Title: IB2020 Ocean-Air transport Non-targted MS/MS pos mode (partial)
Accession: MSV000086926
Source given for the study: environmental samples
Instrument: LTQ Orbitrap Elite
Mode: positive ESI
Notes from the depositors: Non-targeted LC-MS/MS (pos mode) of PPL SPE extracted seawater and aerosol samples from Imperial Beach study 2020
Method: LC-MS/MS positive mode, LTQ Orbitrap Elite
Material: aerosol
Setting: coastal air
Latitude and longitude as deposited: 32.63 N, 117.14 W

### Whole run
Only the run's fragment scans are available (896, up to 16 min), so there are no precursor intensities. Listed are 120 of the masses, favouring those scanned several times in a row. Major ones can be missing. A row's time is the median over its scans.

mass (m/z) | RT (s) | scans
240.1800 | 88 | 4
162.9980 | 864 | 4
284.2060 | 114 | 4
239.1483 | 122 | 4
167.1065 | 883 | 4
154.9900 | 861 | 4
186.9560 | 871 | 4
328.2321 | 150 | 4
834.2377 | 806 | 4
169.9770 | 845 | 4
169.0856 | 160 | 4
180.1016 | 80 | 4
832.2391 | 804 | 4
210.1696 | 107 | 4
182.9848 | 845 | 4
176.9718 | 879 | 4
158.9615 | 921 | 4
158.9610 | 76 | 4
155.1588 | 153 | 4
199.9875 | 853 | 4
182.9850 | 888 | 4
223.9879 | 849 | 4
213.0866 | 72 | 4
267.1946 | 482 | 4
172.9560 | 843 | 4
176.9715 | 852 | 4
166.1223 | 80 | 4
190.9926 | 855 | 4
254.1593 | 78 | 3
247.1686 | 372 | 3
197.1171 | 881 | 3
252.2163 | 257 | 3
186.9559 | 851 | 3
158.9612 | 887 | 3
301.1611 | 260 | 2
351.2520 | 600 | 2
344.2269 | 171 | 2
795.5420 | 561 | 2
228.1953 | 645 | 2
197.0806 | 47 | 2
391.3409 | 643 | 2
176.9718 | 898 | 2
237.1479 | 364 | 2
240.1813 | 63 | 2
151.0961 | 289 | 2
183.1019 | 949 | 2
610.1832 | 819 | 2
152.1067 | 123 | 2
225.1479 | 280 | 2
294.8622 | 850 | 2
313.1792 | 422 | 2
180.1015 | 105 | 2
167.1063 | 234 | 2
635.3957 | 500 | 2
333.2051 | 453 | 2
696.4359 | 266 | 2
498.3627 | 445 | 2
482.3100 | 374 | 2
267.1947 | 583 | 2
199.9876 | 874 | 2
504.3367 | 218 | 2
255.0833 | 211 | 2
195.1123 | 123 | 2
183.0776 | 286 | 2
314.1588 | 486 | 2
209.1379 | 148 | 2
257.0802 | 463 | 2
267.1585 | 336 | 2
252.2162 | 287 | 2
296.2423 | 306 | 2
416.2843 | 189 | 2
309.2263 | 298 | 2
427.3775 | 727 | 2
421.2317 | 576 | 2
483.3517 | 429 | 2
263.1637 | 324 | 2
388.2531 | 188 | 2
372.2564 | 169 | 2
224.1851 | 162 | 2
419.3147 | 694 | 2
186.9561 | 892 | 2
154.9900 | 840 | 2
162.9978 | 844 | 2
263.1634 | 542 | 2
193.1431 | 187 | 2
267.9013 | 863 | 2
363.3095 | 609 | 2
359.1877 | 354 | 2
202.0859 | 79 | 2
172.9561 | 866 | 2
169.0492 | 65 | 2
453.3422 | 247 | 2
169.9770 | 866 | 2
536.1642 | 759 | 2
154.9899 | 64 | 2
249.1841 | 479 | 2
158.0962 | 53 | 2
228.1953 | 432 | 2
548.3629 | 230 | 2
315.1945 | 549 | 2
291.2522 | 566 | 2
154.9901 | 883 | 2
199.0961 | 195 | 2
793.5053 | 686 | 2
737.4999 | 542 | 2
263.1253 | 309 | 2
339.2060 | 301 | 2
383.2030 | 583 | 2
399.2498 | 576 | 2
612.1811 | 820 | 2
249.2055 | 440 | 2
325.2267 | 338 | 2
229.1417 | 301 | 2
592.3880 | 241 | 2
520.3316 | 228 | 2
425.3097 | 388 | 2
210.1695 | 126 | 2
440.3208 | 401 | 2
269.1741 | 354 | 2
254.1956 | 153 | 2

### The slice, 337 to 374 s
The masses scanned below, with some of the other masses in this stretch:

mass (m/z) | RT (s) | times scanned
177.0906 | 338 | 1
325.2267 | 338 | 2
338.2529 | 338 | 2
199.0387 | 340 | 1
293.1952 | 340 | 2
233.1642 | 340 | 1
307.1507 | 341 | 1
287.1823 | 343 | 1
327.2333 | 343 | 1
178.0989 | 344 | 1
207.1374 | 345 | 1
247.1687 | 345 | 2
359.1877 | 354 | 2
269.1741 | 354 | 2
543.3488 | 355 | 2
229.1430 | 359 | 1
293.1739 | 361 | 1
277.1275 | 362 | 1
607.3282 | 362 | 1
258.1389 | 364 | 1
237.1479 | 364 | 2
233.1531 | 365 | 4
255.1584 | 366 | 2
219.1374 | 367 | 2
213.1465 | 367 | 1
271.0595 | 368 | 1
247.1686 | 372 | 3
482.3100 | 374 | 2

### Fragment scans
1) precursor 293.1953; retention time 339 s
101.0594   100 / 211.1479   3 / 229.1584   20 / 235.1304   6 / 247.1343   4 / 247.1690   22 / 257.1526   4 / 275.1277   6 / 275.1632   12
Ion formula C14H29O6+; adduct and structure open.
Annotated peaks: 101.0594 C5H9O2+

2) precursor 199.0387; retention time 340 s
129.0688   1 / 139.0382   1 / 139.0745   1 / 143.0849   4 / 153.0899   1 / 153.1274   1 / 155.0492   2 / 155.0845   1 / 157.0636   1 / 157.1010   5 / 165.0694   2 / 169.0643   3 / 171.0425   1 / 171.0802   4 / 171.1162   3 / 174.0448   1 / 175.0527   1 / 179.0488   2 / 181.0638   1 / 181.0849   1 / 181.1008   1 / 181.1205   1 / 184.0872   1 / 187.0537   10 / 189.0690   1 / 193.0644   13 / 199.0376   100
Losses from the precursor: CO2 to 155.0492.

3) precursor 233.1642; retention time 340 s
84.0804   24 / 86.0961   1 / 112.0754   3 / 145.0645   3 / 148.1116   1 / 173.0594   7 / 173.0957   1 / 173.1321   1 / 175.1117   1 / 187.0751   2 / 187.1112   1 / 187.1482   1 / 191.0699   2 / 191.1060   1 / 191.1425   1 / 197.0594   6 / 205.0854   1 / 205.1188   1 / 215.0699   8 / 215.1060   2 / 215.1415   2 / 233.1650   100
Best ion formula, uncertain: C14H21N2O+.
Annotated peaks: 233.1650 C14H21N2O+ precursor; 187.1112 C13H15O+; 173.1321 C13H17+; 148.1116 C10H14N+; 145.0645 C10H9O+; 112.0754 C6H10NO+; 86.0961 C5H12N+; 84.0804 C5H10N+

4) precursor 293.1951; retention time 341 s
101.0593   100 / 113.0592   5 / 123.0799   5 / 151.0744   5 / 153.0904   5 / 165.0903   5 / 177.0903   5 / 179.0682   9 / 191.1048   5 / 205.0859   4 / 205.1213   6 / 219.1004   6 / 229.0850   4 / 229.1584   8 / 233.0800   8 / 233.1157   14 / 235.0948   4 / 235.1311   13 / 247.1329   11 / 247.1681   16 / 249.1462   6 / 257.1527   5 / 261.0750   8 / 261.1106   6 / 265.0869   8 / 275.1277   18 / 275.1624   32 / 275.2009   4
Ion formula C14H29O6+; adduct and structure open.

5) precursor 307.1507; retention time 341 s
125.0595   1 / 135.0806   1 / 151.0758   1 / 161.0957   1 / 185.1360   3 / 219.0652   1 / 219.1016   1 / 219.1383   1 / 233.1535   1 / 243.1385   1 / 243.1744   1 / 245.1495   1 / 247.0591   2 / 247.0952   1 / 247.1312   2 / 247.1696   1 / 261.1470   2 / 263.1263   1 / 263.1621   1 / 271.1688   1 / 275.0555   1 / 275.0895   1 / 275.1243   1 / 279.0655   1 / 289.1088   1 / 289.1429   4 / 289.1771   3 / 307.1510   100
Best ion formula, uncertain: C15H24NaO5+. This spectrum alone may not be enough to confirm it.

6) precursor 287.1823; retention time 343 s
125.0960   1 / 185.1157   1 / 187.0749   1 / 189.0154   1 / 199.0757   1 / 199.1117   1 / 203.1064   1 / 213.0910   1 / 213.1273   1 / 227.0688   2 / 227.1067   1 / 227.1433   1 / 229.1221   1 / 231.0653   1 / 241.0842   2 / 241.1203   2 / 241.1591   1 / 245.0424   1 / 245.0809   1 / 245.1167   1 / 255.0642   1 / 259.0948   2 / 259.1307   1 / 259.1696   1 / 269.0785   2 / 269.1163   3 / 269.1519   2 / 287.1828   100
Best ion formula, uncertain: C13H28NaO5+. This ion alone may not settle the call.

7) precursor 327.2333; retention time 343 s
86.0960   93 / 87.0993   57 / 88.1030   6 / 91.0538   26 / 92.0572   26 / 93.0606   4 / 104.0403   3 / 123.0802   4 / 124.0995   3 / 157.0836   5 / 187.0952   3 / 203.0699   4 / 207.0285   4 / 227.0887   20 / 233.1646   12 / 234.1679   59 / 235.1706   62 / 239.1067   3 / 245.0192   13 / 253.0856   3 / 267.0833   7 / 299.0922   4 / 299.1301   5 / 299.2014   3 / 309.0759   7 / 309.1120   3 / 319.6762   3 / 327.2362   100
By mass alone: 91.0538 C7H7+, 86.0960 C5H12N+. Possible markers: 91.0538 (benzyl or tropylium), 86.0960 (leucine or isoleucine immonium).

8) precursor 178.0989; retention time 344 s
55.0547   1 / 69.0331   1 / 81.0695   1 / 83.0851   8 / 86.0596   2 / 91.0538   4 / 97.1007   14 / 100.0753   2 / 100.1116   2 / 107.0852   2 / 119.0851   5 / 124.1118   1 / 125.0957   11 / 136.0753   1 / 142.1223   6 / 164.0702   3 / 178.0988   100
[M+H]+ of C8H16ClNO; best candidate, uncertain: 8-chlorooctanamide, NC(=O)CCCCCCCCl.
Candidates for C8H16ClNO [M+H]+, with the chance of each: 0.62 8-chlorooctanamide, NC(=O)CCCCCCCCl; 0.38 other
Annotated peaks: 178.0988 C8H17ClNO+ precursor; 142.1223 C8H16NO+; 124.1118 C8H14N+; 100.1116 C6H14N+; 100.0753 C5H10NO+; 97.1007 C7H13+; 86.0596 C4H8NO+; 83.0851 C6H11+; 81.0695 C6H9+; 69.0331 C4H5O+; 55.0547 C4H7+

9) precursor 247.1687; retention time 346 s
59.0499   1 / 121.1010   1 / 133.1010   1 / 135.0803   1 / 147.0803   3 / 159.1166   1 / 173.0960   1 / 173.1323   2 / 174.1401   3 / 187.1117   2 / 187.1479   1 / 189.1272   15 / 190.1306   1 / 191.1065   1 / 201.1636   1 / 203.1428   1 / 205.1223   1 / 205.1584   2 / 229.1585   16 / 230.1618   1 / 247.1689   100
Ion formula C16H23O2+; adduct and structure open.
Annotated peaks: 247.1689 C16H23O2+ precursor; 229.1585 C16H21O+; 205.1584 C14H21O+; 205.1223 C13H17O2+; 203.1428 C14H19O+; 201.1636 C15H21+; 191.1065 C12H15O2+; 189.1272 C13H17O+; 187.1479 C14H19+; 187.1117 C13H15O+; 174.1401 C13H18+•; 173.1323 C13H17+; 173.0960 C12H13O+; 147.0803 C10H11O+; 135.0803 C9H11O+; 133.1010 C10H13+; 121.1010 C9H13+; 59.0499 C3H7O+

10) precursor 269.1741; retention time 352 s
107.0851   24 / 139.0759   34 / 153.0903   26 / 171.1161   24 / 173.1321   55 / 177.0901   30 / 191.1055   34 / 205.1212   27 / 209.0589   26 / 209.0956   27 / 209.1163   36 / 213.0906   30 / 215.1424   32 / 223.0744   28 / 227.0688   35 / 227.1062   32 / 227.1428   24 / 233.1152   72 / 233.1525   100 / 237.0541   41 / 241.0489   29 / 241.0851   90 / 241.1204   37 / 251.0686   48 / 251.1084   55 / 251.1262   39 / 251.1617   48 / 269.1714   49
Ion formula C15H25O4+; adduct and structure open. This scan alone may not settle the call.

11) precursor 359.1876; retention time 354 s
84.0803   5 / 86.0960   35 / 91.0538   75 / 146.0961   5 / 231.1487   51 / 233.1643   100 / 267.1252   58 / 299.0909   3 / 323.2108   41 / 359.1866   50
Ion formula C21H28ClN2O+; adduct and structure open.
Annotated peaks: 359.1866 C21H28ClN2O+ precursor; 323.2108 C21H27N2O+; 267.1252 C14H20ClN2O+; 233.1643 C14H21N2O+; 231.1487 C14H19N2O+; 146.0961 C10H12N+; 91.0538 C7H7+; 86.0960 C5H12N+; 84.0803 C5H10N+

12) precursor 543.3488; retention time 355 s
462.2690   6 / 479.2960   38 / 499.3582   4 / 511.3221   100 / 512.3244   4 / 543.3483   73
Losses from the precursor: CH4O to 511.3221.

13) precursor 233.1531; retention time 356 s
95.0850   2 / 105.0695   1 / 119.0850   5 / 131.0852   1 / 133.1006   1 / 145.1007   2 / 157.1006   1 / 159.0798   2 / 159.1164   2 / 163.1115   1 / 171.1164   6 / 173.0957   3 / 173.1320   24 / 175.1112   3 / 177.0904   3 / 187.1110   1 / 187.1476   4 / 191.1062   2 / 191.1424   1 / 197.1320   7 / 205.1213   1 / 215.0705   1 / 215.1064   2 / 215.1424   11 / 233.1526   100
Ion formula C15H21O2+; adduct and structure open.
Annotated peaks: 233.1526 C15H21O2+ precursor; 215.1424 C15H19O+; 197.1320 C15H17+; 191.1424 C13H19O+; 191.1062 C12H15O2+; 187.1476 C14H19+; 187.1110 C13H15O+; 177.0904 C11H13O2+; 175.1112 C12H15O+; 173.1320 C13H17+; 173.0957 C12H13O+; 171.1164 C13H15+; 159.1164 C12H15+; 159.0798 C11H11O+; 157.1006 C12H13+; 145.1007 C11H13+; 133.1006 C10H13+; 131.0852 C10H11+; 119.0850 C9H11+; 105.0695 C8H9+; 95.0850 C7H11+

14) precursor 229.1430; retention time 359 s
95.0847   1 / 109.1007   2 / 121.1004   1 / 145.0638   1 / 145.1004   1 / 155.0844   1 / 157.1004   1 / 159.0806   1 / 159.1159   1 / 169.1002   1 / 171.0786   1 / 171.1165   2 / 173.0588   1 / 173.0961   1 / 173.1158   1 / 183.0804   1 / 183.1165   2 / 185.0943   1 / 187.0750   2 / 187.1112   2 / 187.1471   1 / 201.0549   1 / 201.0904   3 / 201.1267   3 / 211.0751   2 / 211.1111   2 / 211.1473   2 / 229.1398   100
By mass alone: 121.1004 C9H13+, 109.1007 C8H13+, 95.0847 C7H11+.

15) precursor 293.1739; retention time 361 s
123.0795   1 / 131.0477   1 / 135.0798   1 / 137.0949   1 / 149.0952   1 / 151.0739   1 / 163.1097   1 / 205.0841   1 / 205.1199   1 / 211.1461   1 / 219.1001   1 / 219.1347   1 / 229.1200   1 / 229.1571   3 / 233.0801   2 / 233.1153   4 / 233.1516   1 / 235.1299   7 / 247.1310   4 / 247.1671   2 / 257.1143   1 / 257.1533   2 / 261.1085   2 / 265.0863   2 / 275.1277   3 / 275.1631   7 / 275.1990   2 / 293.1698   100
Losses from the precursor: H2O to 275.1631, 2 H2O to 257.1533, C2H6O to 247.1310, CH2O2 + H2O to 229.1571. By mass alone: 149.0952 C10H13O+, 135.0798 C9H11O+.

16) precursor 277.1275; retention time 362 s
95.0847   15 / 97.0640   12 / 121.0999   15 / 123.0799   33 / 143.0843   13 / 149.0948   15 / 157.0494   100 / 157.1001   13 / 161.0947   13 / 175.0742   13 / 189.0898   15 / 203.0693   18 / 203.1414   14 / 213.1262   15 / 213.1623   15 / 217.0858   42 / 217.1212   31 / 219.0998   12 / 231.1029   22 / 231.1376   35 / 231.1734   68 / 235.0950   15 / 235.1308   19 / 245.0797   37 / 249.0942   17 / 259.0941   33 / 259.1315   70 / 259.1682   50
Best ion formula, uncertain: C12H21O7+. This scan alone may not settle the call.

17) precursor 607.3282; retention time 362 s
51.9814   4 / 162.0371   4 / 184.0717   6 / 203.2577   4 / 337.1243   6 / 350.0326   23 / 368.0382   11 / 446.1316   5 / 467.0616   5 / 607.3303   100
Best ion formula, uncertain: C27H52NaO13+. This ion alone may not settle the call.

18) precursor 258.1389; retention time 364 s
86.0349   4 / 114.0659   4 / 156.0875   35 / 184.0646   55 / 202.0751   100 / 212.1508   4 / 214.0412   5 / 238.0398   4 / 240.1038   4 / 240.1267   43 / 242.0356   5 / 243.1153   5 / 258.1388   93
[M+H]+ of C10H19N5OS; a weak lead is Terbutrynesulfoxide, CCNc1nc(NC(C)(C)C)nc(S(C)=O)n1 or something close to it.
Candidates for C10H19N5OS [M+H]+, with the chance of each: 0.44 Terbutrynesulfoxide, CCNc1nc(NC(C)(C)C)nc(S(C)=O)n1; 0.56 other
Annotated peaks: 258.1388 C10H20N5OS+ precursor; 240.1267 C10H18N5S+; 212.1508 C9H18N5O+; 202.0751 C6H12N5OS+; 184.0646 C6H10N5S+; 156.0875 C5H10N5O+

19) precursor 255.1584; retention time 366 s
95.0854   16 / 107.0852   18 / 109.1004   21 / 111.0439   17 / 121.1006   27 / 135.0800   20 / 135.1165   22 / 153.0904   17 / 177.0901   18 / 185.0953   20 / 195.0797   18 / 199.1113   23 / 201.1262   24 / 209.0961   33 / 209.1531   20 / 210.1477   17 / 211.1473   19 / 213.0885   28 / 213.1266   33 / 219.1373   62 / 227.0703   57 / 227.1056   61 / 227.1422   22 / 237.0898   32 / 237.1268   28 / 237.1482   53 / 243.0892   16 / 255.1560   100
Likely formula C14H22O4 ([M+H]+, ion C14H23O4+).

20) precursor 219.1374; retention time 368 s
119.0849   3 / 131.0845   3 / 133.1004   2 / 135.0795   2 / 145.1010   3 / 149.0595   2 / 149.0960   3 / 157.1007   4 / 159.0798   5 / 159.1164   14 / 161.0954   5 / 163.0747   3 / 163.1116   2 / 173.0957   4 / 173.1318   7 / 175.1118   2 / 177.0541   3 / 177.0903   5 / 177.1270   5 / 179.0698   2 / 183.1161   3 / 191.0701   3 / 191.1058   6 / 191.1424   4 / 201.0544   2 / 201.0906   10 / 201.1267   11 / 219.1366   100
Ion formula C14H19O2+; adduct and structure open.
Annotated peaks: 219.1366 C14H19O2+ precursor; 201.1267 C14H17O+; 191.1424 C13H19O+; 191.1058 C12H15O2+; 183.1161 C14H15+; 177.1270 C12H17O+; 177.0903 C11H13O2+; 175.1118 C12H15O+; 173.1318 C13H17+; 173.0957 C12H13O+; 163.1116 C11H15O+; 163.0747 C10H11O2+; 161.0954 C11H13O+; 159.1164 C12H15+; 159.0798 C11H11O+; 157.1007 C12H13+; 149.0960 C10H13O+; 149.0595 C9H9O2+; 145.1010 C11H13+; 135.0795 C9H11O+; 133.1004 C10H13+; 131.0845 C10H11+; 119.0849 C9H11+

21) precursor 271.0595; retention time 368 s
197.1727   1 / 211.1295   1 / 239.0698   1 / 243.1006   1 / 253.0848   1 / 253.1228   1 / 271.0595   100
Best ion formula, uncertain: C15H11O5+. May be an in-source fragment.

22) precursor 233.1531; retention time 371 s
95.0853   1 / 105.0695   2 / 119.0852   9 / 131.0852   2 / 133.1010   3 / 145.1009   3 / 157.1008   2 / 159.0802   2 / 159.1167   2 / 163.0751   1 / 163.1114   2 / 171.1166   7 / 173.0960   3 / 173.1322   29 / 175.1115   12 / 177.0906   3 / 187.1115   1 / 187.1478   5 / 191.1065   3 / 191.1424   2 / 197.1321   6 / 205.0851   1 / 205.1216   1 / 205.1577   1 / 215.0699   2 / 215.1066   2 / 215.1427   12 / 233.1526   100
Ion formula C15H21O2+; adduct and structure open.
Annotated peaks: 233.1526 C15H21O2+ precursor; 215.1427 C15H19O+; 205.1216 C13H17O2+; 197.1321 C15H17+; 191.1424 C13H19O+; 191.1065 C12H15O2+; 187.1478 C14H19+; 187.1115 C13H15O+; 177.0906 C11H13O2+; 175.1115 C12H15O+; 173.1322 C13H17+; 173.0960 C12H13O+; 171.1166 C13H15+; 163.1114 C11H15O+; 159.1167 C12H15+; 159.0802 C11H11O+; 157.1008 C12H13+; 145.1009 C11H13+; 133.1010 C10H13+; 131.0852 C10H11+; 119.0852 C9H11+; 105.0695 C8H9+

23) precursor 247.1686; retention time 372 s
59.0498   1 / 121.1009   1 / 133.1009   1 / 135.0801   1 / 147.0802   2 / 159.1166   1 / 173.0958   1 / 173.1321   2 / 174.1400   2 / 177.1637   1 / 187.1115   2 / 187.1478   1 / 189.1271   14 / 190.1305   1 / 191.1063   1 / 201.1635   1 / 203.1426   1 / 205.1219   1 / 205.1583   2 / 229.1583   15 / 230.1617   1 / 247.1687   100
Ion formula C16H23O2+; adduct and structure open.
Annotated peaks: 247.1687 C16H23O2+ precursor; 229.1583 C16H21O+; 205.1583 C14H21O+; 205.1219 C13H17O2+; 203.1426 C14H19O+; 201.1635 C15H21+; 191.1063 C12H15O2+; 189.1271 C13H17O+; 187.1478 C14H19+; 187.1115 C13H15O+; 174.1400 C13H18+•; 173.1321 C13H17+; 173.0958 C12H13O+; 147.0802 C10H11O+; 135.0801 C9H11O+; 133.1009 C10H13+; 121.1009 C9H13+; 59.0498 C3H7O+

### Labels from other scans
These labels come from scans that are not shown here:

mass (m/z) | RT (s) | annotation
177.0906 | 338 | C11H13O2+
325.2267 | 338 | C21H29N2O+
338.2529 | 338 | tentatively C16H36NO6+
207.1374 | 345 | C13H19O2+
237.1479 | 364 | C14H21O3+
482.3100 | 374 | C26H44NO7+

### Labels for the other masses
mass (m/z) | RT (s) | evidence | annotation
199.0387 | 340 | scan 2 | unassigned
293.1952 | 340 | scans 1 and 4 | C14H29O6+
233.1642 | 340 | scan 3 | tentatively C14H21N2O+
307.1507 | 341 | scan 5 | tentatively C15H24NaO5+
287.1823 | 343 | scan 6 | tentatively C13H28NaO5+
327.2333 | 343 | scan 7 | unassigned
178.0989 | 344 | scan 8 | tentatively 8-chlorooctanamide, C8H16ClNO [M+H]+
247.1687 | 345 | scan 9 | C16H23O2+
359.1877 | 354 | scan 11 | C21H28ClN2O+
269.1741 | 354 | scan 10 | probably C15H25O4+
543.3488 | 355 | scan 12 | unassigned
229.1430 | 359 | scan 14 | unassigned
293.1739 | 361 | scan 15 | unassigned
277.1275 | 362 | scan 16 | tentatively C12H21O7+
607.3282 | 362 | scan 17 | tentatively C27H52NaO13+
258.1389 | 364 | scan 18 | tentatively Terbutrynesulfoxide or an isomer, C10H19N5OS [M+H]+
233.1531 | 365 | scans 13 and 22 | C15H21O2+
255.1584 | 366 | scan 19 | probably C14H22O4 [M+H]+
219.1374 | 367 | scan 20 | C14H19O2+
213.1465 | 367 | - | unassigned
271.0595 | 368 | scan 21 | tentatively C15H11O5+
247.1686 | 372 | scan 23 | C16H23O2+